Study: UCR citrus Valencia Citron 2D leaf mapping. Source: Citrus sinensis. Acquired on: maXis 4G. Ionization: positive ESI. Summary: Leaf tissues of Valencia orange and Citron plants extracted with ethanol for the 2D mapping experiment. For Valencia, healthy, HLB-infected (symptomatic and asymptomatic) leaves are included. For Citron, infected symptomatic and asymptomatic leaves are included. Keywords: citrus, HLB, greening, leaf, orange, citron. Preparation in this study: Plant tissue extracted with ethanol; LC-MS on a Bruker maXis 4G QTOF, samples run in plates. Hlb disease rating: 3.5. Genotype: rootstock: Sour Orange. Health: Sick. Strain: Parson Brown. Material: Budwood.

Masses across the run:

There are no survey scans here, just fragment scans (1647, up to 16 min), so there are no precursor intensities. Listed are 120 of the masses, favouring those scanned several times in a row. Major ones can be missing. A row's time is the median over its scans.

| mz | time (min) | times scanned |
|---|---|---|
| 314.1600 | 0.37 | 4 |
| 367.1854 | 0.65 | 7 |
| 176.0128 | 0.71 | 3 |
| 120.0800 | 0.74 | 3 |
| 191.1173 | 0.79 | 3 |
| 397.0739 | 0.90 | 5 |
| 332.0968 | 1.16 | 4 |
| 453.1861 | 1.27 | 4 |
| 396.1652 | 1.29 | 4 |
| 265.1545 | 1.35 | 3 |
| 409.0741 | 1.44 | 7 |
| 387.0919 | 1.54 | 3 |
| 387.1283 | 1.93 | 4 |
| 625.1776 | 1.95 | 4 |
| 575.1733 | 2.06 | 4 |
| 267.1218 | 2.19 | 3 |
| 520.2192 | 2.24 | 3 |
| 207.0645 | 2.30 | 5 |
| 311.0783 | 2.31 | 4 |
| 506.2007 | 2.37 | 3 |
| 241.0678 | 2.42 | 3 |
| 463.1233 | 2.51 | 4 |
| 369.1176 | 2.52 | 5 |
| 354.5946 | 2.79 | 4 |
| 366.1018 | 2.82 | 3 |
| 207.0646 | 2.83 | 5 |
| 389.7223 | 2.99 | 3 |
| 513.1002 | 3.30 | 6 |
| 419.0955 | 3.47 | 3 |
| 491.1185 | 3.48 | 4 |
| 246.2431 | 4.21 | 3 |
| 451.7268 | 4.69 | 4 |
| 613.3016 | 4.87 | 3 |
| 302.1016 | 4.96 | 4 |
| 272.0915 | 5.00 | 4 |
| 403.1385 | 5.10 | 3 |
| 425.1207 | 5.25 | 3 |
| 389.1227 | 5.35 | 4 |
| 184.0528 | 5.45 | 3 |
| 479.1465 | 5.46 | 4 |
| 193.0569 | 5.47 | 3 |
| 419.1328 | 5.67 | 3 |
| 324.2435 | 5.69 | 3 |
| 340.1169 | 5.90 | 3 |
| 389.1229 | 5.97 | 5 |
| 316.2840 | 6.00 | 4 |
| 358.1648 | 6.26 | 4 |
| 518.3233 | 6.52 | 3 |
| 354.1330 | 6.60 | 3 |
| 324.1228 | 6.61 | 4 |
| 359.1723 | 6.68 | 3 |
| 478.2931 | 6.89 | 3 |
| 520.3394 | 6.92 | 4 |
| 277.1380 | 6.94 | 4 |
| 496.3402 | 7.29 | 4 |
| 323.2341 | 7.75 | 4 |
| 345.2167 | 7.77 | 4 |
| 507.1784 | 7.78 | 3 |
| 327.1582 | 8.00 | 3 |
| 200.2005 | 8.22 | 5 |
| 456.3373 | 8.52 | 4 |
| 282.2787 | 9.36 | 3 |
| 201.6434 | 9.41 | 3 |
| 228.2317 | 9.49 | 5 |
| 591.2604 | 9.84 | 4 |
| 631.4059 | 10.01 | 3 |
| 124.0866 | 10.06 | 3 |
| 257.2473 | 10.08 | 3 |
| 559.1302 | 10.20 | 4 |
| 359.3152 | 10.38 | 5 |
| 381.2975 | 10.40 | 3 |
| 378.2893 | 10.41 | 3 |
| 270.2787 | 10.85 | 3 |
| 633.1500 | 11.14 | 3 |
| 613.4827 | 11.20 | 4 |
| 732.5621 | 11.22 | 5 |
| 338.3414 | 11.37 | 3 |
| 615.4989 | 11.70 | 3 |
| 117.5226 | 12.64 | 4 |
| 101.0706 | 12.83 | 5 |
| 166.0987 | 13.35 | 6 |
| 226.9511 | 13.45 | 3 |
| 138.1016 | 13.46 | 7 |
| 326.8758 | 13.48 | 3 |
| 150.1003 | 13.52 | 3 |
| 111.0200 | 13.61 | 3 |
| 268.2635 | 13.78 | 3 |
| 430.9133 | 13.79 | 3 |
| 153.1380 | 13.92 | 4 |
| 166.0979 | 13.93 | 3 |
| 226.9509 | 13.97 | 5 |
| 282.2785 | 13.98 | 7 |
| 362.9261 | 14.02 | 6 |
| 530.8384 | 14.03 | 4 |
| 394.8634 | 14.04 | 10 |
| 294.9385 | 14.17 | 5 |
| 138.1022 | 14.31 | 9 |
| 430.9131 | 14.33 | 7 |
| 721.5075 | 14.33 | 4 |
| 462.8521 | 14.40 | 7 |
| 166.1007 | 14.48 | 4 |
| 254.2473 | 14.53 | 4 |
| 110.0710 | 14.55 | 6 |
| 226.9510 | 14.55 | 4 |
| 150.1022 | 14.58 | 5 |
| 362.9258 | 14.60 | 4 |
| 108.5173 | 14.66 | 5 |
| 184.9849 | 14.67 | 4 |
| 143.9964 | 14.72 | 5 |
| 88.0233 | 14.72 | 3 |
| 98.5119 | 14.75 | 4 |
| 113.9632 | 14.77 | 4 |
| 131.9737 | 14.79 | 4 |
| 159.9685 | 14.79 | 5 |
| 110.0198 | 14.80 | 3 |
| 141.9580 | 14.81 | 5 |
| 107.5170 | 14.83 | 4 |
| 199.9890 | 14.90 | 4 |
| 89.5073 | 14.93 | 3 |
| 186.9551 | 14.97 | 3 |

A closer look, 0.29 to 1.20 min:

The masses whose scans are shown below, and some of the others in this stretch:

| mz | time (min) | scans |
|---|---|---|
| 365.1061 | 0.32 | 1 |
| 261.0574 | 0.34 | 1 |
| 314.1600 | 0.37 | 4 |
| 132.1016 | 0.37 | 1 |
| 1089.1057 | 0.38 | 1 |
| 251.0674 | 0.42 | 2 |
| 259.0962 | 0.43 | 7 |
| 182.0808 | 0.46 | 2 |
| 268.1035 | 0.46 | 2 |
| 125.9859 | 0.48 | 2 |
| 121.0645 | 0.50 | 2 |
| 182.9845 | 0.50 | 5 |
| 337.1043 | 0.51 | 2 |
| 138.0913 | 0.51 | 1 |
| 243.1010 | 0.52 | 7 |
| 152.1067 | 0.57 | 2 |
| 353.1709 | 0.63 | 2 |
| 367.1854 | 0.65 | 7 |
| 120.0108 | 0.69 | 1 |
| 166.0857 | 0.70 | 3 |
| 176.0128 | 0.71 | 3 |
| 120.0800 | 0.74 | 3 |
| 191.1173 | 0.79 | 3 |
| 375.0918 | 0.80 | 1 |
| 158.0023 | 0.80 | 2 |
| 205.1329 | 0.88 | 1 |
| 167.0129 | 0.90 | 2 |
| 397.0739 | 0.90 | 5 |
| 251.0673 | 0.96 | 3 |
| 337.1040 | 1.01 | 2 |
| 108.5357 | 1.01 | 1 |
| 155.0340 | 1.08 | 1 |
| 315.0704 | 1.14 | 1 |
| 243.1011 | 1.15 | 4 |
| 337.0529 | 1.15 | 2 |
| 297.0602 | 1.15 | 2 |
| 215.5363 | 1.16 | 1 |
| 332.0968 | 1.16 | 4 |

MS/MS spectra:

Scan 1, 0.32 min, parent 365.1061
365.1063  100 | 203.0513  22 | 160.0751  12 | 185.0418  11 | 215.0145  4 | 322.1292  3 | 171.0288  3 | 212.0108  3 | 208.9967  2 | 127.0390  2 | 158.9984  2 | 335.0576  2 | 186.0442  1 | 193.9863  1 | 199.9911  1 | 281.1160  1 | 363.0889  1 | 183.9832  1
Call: Ion formula probably C12H22NaO11+. This scan alone may not settle the call. Confidence 0.83.
Peak formulas, by exact mass:
  127.0390 = C6H7O3+
  171.0288 = C7H7O5+
  185.0418 = C6H10NaO5+
  203.0513 = C6H12NaO6+
  215.0145 = C6H8NaO7+
  335.0576 = C10H16NaO11+
  365.1063 = C12H22NaO11+ precursor

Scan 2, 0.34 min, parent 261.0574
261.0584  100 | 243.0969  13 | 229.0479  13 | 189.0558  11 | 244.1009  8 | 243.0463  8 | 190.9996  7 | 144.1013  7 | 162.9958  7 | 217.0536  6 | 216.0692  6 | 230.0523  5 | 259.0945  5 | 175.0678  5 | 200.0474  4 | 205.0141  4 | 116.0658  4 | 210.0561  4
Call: Ion formula probably C8H14NaO8+. Another ion of the same compound would help confirm this.

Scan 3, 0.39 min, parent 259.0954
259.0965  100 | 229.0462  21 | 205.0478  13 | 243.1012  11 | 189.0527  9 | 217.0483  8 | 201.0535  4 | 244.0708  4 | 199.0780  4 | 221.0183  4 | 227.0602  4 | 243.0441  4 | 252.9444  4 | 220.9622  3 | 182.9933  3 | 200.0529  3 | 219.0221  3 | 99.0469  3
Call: Ion formula probably C15H15O4+.

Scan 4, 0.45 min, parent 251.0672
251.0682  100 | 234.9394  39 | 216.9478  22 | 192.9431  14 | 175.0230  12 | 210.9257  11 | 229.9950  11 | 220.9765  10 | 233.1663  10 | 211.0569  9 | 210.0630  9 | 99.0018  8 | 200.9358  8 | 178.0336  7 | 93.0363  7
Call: Ion formula C14H12NaO3+; adduct and structure open. Another ion of the same compound would help confirm this. Some main peaks are unassigned, so the spectrum may be mixed.

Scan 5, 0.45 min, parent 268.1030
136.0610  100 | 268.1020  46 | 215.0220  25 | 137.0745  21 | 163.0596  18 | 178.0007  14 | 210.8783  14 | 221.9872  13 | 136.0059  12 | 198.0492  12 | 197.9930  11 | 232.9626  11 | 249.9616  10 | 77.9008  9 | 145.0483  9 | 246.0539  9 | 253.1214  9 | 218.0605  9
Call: C10H14N5O4+; most likely C10H13N5O4 as [M+H]+. No structure assigned. This scan alone may not settle the call. Confidence 0.87.
Ranked candidates for C10H13N5O4 [M+H]+:
  Adenosine, Nc1ncnc2c1ncn2C1OC(CO)C(O)C1O 0.19
  2-(hydroxymethyl)-5-(2-imino-1H-purin-9-yl)oxolane-3,4-diol, N=c1nc2c(c[nH]1)ncn2C1OC(CO)C(O)C1O 0.03
  something else 0.78
Peak formulas, by exact mass:
  136.0610 = C5H6N5+
  145.0483 = C6H9O4+
  198.0492 = C7H8N3O4+
  268.1020 = C10H14N5O4+ precursor

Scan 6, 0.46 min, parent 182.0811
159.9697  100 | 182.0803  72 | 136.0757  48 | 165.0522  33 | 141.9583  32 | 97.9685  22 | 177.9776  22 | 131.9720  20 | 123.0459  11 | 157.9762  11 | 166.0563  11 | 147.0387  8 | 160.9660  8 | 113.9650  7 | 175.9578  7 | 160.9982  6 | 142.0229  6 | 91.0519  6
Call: Ion formula C9H12NO3+; adduct and structure open. This scan alone may not settle the call. Some main peaks are unassigned, so the spectrum may be mixed.

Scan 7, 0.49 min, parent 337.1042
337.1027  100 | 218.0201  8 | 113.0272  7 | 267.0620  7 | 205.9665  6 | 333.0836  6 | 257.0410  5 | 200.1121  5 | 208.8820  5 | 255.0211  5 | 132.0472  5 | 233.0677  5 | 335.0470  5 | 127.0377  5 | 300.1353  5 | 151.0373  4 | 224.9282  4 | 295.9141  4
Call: Ion formula probably C16H21N2O2S2+. This scan alone may not settle the call.

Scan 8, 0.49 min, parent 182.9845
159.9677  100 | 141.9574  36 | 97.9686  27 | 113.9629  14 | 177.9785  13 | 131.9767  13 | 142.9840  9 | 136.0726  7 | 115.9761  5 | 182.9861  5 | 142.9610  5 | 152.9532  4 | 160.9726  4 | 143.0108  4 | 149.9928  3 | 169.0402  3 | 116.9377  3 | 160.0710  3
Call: Likely inorganic or metal-containing ion. Confidence 0.80.

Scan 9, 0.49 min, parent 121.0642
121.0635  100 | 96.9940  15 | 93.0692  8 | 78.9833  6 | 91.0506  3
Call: Ion formula C8H9O+; adduct and structure open. This scan alone may not settle the call.

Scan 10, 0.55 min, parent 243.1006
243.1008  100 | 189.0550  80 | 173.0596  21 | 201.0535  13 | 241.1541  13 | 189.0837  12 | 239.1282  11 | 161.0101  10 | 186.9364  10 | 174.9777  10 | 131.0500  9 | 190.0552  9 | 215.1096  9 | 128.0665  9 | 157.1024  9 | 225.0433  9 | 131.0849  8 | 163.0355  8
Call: Ion formula probably C15H15O3+. Confidence 0.84.
Ranked candidates:
  Auraptenol, C=C(C)C(O)Cc1c(OC)ccc2ccc(=O)oc12 as [M+H-H2O]+ 0.09
  Meranzin, COc1ccc2ccc(=O)oc2c1CC(O)C(C)(C)O as [M+H-2H2O]+ 0.03
  something else 0.88
Peak formulas, by exact mass:
  131.0500 = C9H7O+
  131.0849 = C10H11+
  157.1024 = C12H13+
  173.0596 = C11H9O2+
  189.0550 = C11H9O3+
  201.0535 = C12H9O3+
  243.1008 = C15H15O3+ precursor

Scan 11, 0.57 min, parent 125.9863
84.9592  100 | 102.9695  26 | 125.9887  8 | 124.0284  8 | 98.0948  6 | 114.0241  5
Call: Probably not a sample metabolite as such: calcium adduct ion, CaC3H4NO2+. This scan alone may not settle the call. Confidence 0.87.

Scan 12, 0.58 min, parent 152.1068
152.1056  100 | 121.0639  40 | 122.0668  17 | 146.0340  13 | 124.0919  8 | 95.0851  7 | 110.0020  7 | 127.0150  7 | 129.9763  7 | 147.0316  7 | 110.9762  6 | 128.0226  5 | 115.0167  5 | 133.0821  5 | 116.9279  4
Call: Ion formula C9H14NO+; adduct and structure open.

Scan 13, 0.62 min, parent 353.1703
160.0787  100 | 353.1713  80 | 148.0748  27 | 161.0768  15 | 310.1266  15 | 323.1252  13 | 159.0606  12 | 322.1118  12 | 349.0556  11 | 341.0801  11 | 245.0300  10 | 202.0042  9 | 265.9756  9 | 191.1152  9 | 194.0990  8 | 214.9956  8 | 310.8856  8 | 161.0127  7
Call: Ion formula C17H25N2O6+; adduct and structure open. This scan alone may not settle the call.

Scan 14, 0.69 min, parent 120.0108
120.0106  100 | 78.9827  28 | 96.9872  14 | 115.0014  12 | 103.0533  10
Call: Ion formula C3H6NO2S+; adduct and structure open. This scan alone may not settle the call.

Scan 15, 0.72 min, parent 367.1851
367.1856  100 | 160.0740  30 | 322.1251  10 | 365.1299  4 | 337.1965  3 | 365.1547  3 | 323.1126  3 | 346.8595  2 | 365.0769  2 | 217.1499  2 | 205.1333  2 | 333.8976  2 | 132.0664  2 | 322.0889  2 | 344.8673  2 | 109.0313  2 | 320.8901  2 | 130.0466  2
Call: C18H27N2O6+; most likely C18H26N2O6 as [M+H]+. No structure assigned. This scan alone may not settle the call. Confidence 0.92.
Ranked candidates for C18H26N2O6 [M+H]+:
  CN(C)CCc1c[nH]c2ccc(OC3OC(CO)C(O)C(O)C3O)cc12 0.48
  CN(C)CCc1c[nH]c2cc(OC3OC(CO)C(O)C(O)C3O)ccc12 0.17
  something else 0.35
Peak formulas, by exact mass:
  132.0664 = C5H10NO3+
  205.1333 = C12H17N2O+
  367.1856 = C18H27N2O6+ precursor

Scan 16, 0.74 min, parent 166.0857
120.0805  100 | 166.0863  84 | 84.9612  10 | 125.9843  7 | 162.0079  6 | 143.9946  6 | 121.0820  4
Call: C9H11NO2, seen as [M+H]+; assigned to Phenylalanine, NC(Cc1ccccc1)C(=O)O. Confidence 0.92. Likely class: Carboxylic acids and derivatives. This scan alone may not settle the call.
Ranked candidates for C9H11NO2 [M+H]+:
  Phenylalanine, NC(Cc1ccccc1)C(=O)O 0.92
  something else 0.08
Peak formulas, by exact mass:
  120.0805 = C8H10N+ phenylalanine immonium
  166.0863 = C9H12NO2+ precursor

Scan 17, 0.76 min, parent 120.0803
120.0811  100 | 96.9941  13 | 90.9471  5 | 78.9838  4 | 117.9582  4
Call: Ion formula probably C8H10N+. May be an in-source fragment.

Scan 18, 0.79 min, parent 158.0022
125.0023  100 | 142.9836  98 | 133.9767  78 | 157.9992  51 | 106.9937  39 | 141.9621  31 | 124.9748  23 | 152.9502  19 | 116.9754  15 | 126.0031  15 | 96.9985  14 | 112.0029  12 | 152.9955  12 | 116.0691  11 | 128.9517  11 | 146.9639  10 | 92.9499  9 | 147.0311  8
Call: Likely inorganic or metal-containing ion. Confidence 0.80.

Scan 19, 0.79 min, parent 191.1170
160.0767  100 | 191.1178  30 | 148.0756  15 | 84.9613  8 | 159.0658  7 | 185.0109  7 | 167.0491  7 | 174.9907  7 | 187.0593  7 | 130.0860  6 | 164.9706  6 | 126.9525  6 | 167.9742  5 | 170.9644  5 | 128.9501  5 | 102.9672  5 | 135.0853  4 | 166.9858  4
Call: Likely N-Methylserotonin, CNCCc1c[nH]c2ccc(O)cc12 (C11H14N2O, [M+H]+). This scan alone may not settle the call. Confidence 0.72.
Ranked candidates for C11H14N2O [M+H]+:
  N-Methylserotonin, CNCCc1c[nH]c2ccc(O)cc12 0.72
  something else 0.28
Peak formulas, by exact mass:
  148.0756 = C9H10NO+
  160.0767 = C10H10NO+
  191.1178 = C11H15N2O+ precursor

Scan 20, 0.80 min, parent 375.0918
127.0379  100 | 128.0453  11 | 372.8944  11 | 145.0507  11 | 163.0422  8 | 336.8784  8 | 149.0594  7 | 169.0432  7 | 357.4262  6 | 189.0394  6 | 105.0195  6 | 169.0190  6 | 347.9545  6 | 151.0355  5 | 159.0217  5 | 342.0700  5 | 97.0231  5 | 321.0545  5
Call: Ion formula probably C15H19O11+. This scan alone may not settle the call. Confidence 0.82.
Peak formulas, by exact mass:
  105.0195 = C3H5O4+
  127.0379 = C6H7O3+
  145.0507 = C6H9O4+
  149.0594 = C9H9O2+
  189.0394 = C7H9O6+

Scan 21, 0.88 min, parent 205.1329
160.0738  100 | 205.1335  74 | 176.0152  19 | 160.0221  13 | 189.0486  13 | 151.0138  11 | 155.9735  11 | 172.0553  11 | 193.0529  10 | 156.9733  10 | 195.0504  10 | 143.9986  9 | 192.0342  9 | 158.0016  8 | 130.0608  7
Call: Ion formula probably C12H17N2O+. This scan alone may not settle the call. Some main peaks are unassigned, so the spectrum may be mixed.

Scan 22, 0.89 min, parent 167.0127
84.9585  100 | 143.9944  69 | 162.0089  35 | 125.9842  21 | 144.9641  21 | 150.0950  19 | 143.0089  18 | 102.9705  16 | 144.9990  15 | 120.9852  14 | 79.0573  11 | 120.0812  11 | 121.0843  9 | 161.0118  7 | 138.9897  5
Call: Likely inorganic or metal-containing ion. Confidence 0.80.

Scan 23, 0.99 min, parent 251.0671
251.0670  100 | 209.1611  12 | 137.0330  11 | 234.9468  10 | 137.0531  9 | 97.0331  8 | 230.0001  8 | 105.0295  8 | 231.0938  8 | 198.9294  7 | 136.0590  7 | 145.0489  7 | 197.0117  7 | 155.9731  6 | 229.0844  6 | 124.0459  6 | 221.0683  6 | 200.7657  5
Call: Ion formula C14H12NaO3+; adduct and structure open. Another ion of the same compound would help confirm this.

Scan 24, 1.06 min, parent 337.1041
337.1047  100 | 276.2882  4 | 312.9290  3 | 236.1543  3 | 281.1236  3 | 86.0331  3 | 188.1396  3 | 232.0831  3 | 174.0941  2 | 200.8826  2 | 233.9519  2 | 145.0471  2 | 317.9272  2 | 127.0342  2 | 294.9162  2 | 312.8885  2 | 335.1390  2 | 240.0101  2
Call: Ion formula probably C18H18NaO5+. Another ion of the same compound would help confirm this.

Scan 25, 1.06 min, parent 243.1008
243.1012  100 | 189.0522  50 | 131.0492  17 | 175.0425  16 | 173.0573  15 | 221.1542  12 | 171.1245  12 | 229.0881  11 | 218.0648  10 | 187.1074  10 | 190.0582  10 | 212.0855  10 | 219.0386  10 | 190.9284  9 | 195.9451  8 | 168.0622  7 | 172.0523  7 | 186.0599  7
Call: Ion formula probably C15H15O3+.

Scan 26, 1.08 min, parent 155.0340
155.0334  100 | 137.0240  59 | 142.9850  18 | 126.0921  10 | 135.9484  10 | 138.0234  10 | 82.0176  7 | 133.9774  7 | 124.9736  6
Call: Ion formula C7H7O4+; adduct and structure open. This scan alone may not settle the call.

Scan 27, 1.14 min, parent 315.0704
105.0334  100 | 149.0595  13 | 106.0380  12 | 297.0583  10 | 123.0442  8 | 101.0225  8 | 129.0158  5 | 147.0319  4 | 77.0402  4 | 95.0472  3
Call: Tentatively 2-benzoyloxy-3,4,5-trihydroxyhexanedioic acid, O=C(OC(C(=O)O)C(O)C(O)C(O)C(=O)O)c1ccccc1 (C13H14O9, [M+H]+). Confidence 0.64.
Ranked candidates for C13H14O9 [M+H]+:
  2-benzoyloxy-3,4,5-trihydroxyhexanedioic acid, O=C(OC(C(=O)O)C(O)C(O)C(O)C(=O)O)c1ccccc1 0.64
  something else 0.36
Peak formulas, by exact mass:
  101.0225 = C4H5O3+
  105.0334 = C7H5O+
  123.0442 = C7H7O2+
  149.0595 = C9H9O2+
  297.0583 = C13H13O8+

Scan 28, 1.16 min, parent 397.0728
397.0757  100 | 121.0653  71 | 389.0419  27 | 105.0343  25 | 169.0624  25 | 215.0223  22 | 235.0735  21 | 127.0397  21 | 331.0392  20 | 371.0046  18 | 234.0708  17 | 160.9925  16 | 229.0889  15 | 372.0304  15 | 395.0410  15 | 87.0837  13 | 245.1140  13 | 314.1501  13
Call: Ion formula probably C15H18NaO11+. This scan alone may not settle the call.

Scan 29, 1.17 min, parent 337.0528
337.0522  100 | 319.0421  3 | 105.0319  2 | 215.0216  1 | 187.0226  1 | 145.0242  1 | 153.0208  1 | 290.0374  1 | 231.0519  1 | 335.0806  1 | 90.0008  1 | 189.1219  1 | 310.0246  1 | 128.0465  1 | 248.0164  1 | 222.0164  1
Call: Comes out with scan 27, and together they fit one molecule, C13H14O9, as [M+H]+ there and [M+Na]+ here. That would make the ion C13H14NaO9+.
Ranked candidates for C13H14O9 [M+Na]+:
  Norbergenin, O=C1OC2C(OC(CO)C(O)C2O)c2c1cc(O)c(O)c2O 0.38
  something else 0.62
Peak formulas, by exact mass:
  319.0421 = C13H12NaO8+
  337.0522 = C13H14NaO9+ precursor

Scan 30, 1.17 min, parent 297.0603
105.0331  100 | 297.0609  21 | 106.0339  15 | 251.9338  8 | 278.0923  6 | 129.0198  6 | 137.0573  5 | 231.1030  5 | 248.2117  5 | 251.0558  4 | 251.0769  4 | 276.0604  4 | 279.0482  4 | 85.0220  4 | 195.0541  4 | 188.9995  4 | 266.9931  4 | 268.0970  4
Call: Appears at about the same time as scan 27, and the two masses fit one molecule, C13H14O9, as [M+H]+ there and [M+H-H2O]+ here. The ion is then C13H13O8+.
Ranked candidates for C13H12O8 [M+H]+:
  2-(2-benzoyloxy-2-oxoethyl)-2-hydroxybutanedioic acid, O=C(O)CC(O)(CC(=O)OC(=O)c1ccccc1)C(=O)O 0.08
  2-benzoyloxypropane-1,2,3-tricarboxylic acid, O=C(O)CC(CC(=O)O)(OC(=O)c1ccccc1)C(=O)O 0.05
  something else 0.87
Peak formulas, by exact mass:
  105.0331 = C7H5O+
  251.0558 = C12H11O6+
  279.0482 = C13H11O7+
  297.0609 = C13H13O8+ precursor

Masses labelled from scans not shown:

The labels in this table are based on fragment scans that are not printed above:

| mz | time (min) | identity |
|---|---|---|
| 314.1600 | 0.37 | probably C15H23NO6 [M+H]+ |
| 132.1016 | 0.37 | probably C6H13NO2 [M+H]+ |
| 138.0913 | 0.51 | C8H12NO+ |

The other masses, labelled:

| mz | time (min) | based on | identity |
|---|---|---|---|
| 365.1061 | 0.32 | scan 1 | tentatively C12H22NaO11+ |
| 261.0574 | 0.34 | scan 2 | tentatively C8H14NaO8+ |
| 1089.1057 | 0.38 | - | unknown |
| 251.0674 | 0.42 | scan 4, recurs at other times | probably C14H12NaO3+ (the spectrum may be mixed) (perhaps background, or a peak's tail) |
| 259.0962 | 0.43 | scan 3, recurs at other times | tentatively C15H15O4+ (perhaps background, or a peak's tail) |
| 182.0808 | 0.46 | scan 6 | probably C9H12NO3+ (the spectrum may be mixed) |
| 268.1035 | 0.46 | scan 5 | probably C10H13N5O4 [M+H]+ |
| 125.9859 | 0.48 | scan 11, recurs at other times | probably a calcium adduct ion (perhaps background, or a peak's tail) |
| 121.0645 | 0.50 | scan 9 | probably C8H9O+ |
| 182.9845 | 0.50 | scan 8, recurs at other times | probably an inorganic or metal-containing ion (perhaps background, or a peak's tail) |
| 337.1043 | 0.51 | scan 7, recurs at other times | tentatively C16H21N2O2S2+ (perhaps background, or a peak's tail) |
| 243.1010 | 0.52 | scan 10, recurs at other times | tentatively C15H15O3+ (perhaps background, or a peak's tail) |
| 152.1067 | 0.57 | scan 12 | probably C9H14NO+ |
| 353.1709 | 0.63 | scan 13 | probably C17H25N2O6+ |
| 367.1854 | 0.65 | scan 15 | probably C18H26N2O6 [M+H]+ |
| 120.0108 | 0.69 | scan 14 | probably C3H6NO2S+ |
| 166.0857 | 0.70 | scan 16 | likely Phenylalanine, C9H11NO2 [M+H]+ |
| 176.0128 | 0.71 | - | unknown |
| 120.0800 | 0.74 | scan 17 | tentatively C8H10N+ |
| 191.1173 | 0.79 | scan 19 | likely N-Methylserotonin, C11H14N2O [M+H]+ |
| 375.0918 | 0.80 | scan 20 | tentatively C15H19O11+ |
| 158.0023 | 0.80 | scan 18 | probably an inorganic or metal-containing ion |
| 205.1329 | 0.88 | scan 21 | tentatively C12H17N2O+ (the spectrum may be mixed) |
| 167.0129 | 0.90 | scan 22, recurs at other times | probably an inorganic or metal-containing ion (perhaps background, or a peak's tail) |
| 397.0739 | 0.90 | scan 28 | tentatively C15H18NaO11+ |
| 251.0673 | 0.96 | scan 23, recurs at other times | probably C14H12NaO3+ (perhaps background, or a peak's tail) |
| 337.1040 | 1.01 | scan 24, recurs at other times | tentatively C18H18NaO5+ (perhaps background, or a peak's tail) |
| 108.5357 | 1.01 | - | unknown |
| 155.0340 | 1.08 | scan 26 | probably C7H7O4+ |
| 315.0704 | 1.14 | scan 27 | tentatively 2-benzoyloxy-3,4,5-trihydroxyhexanedioic acid, C13H14O9 [M+H]+ |
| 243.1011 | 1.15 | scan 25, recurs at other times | tentatively C15H15O3+ (perhaps background, or a peak's tail) |
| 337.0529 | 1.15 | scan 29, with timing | probably [M+Na]+ of the molecule that gives 315.0704 (C13H14O9) |
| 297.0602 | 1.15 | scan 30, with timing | probably [M+H-H2O]+ of the molecule that gives 315.0704 (C13H14O9) |
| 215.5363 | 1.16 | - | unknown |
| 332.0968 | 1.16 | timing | probably [M+NH4]+ of the molecule that gives 315.0704 (C13H14O9) |

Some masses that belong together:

- At 1.14 min, 4 masses probably come from one molecule, tentatively 2-benzoyloxy-3,4,5-trihydroxyhexanedioic acid (C13H14O9): 315.0704 [M+H]+, 337.0529 [M+Na]+, 332.0968 [M+NH4]+ and 297.0602 [M+H-H2O]+.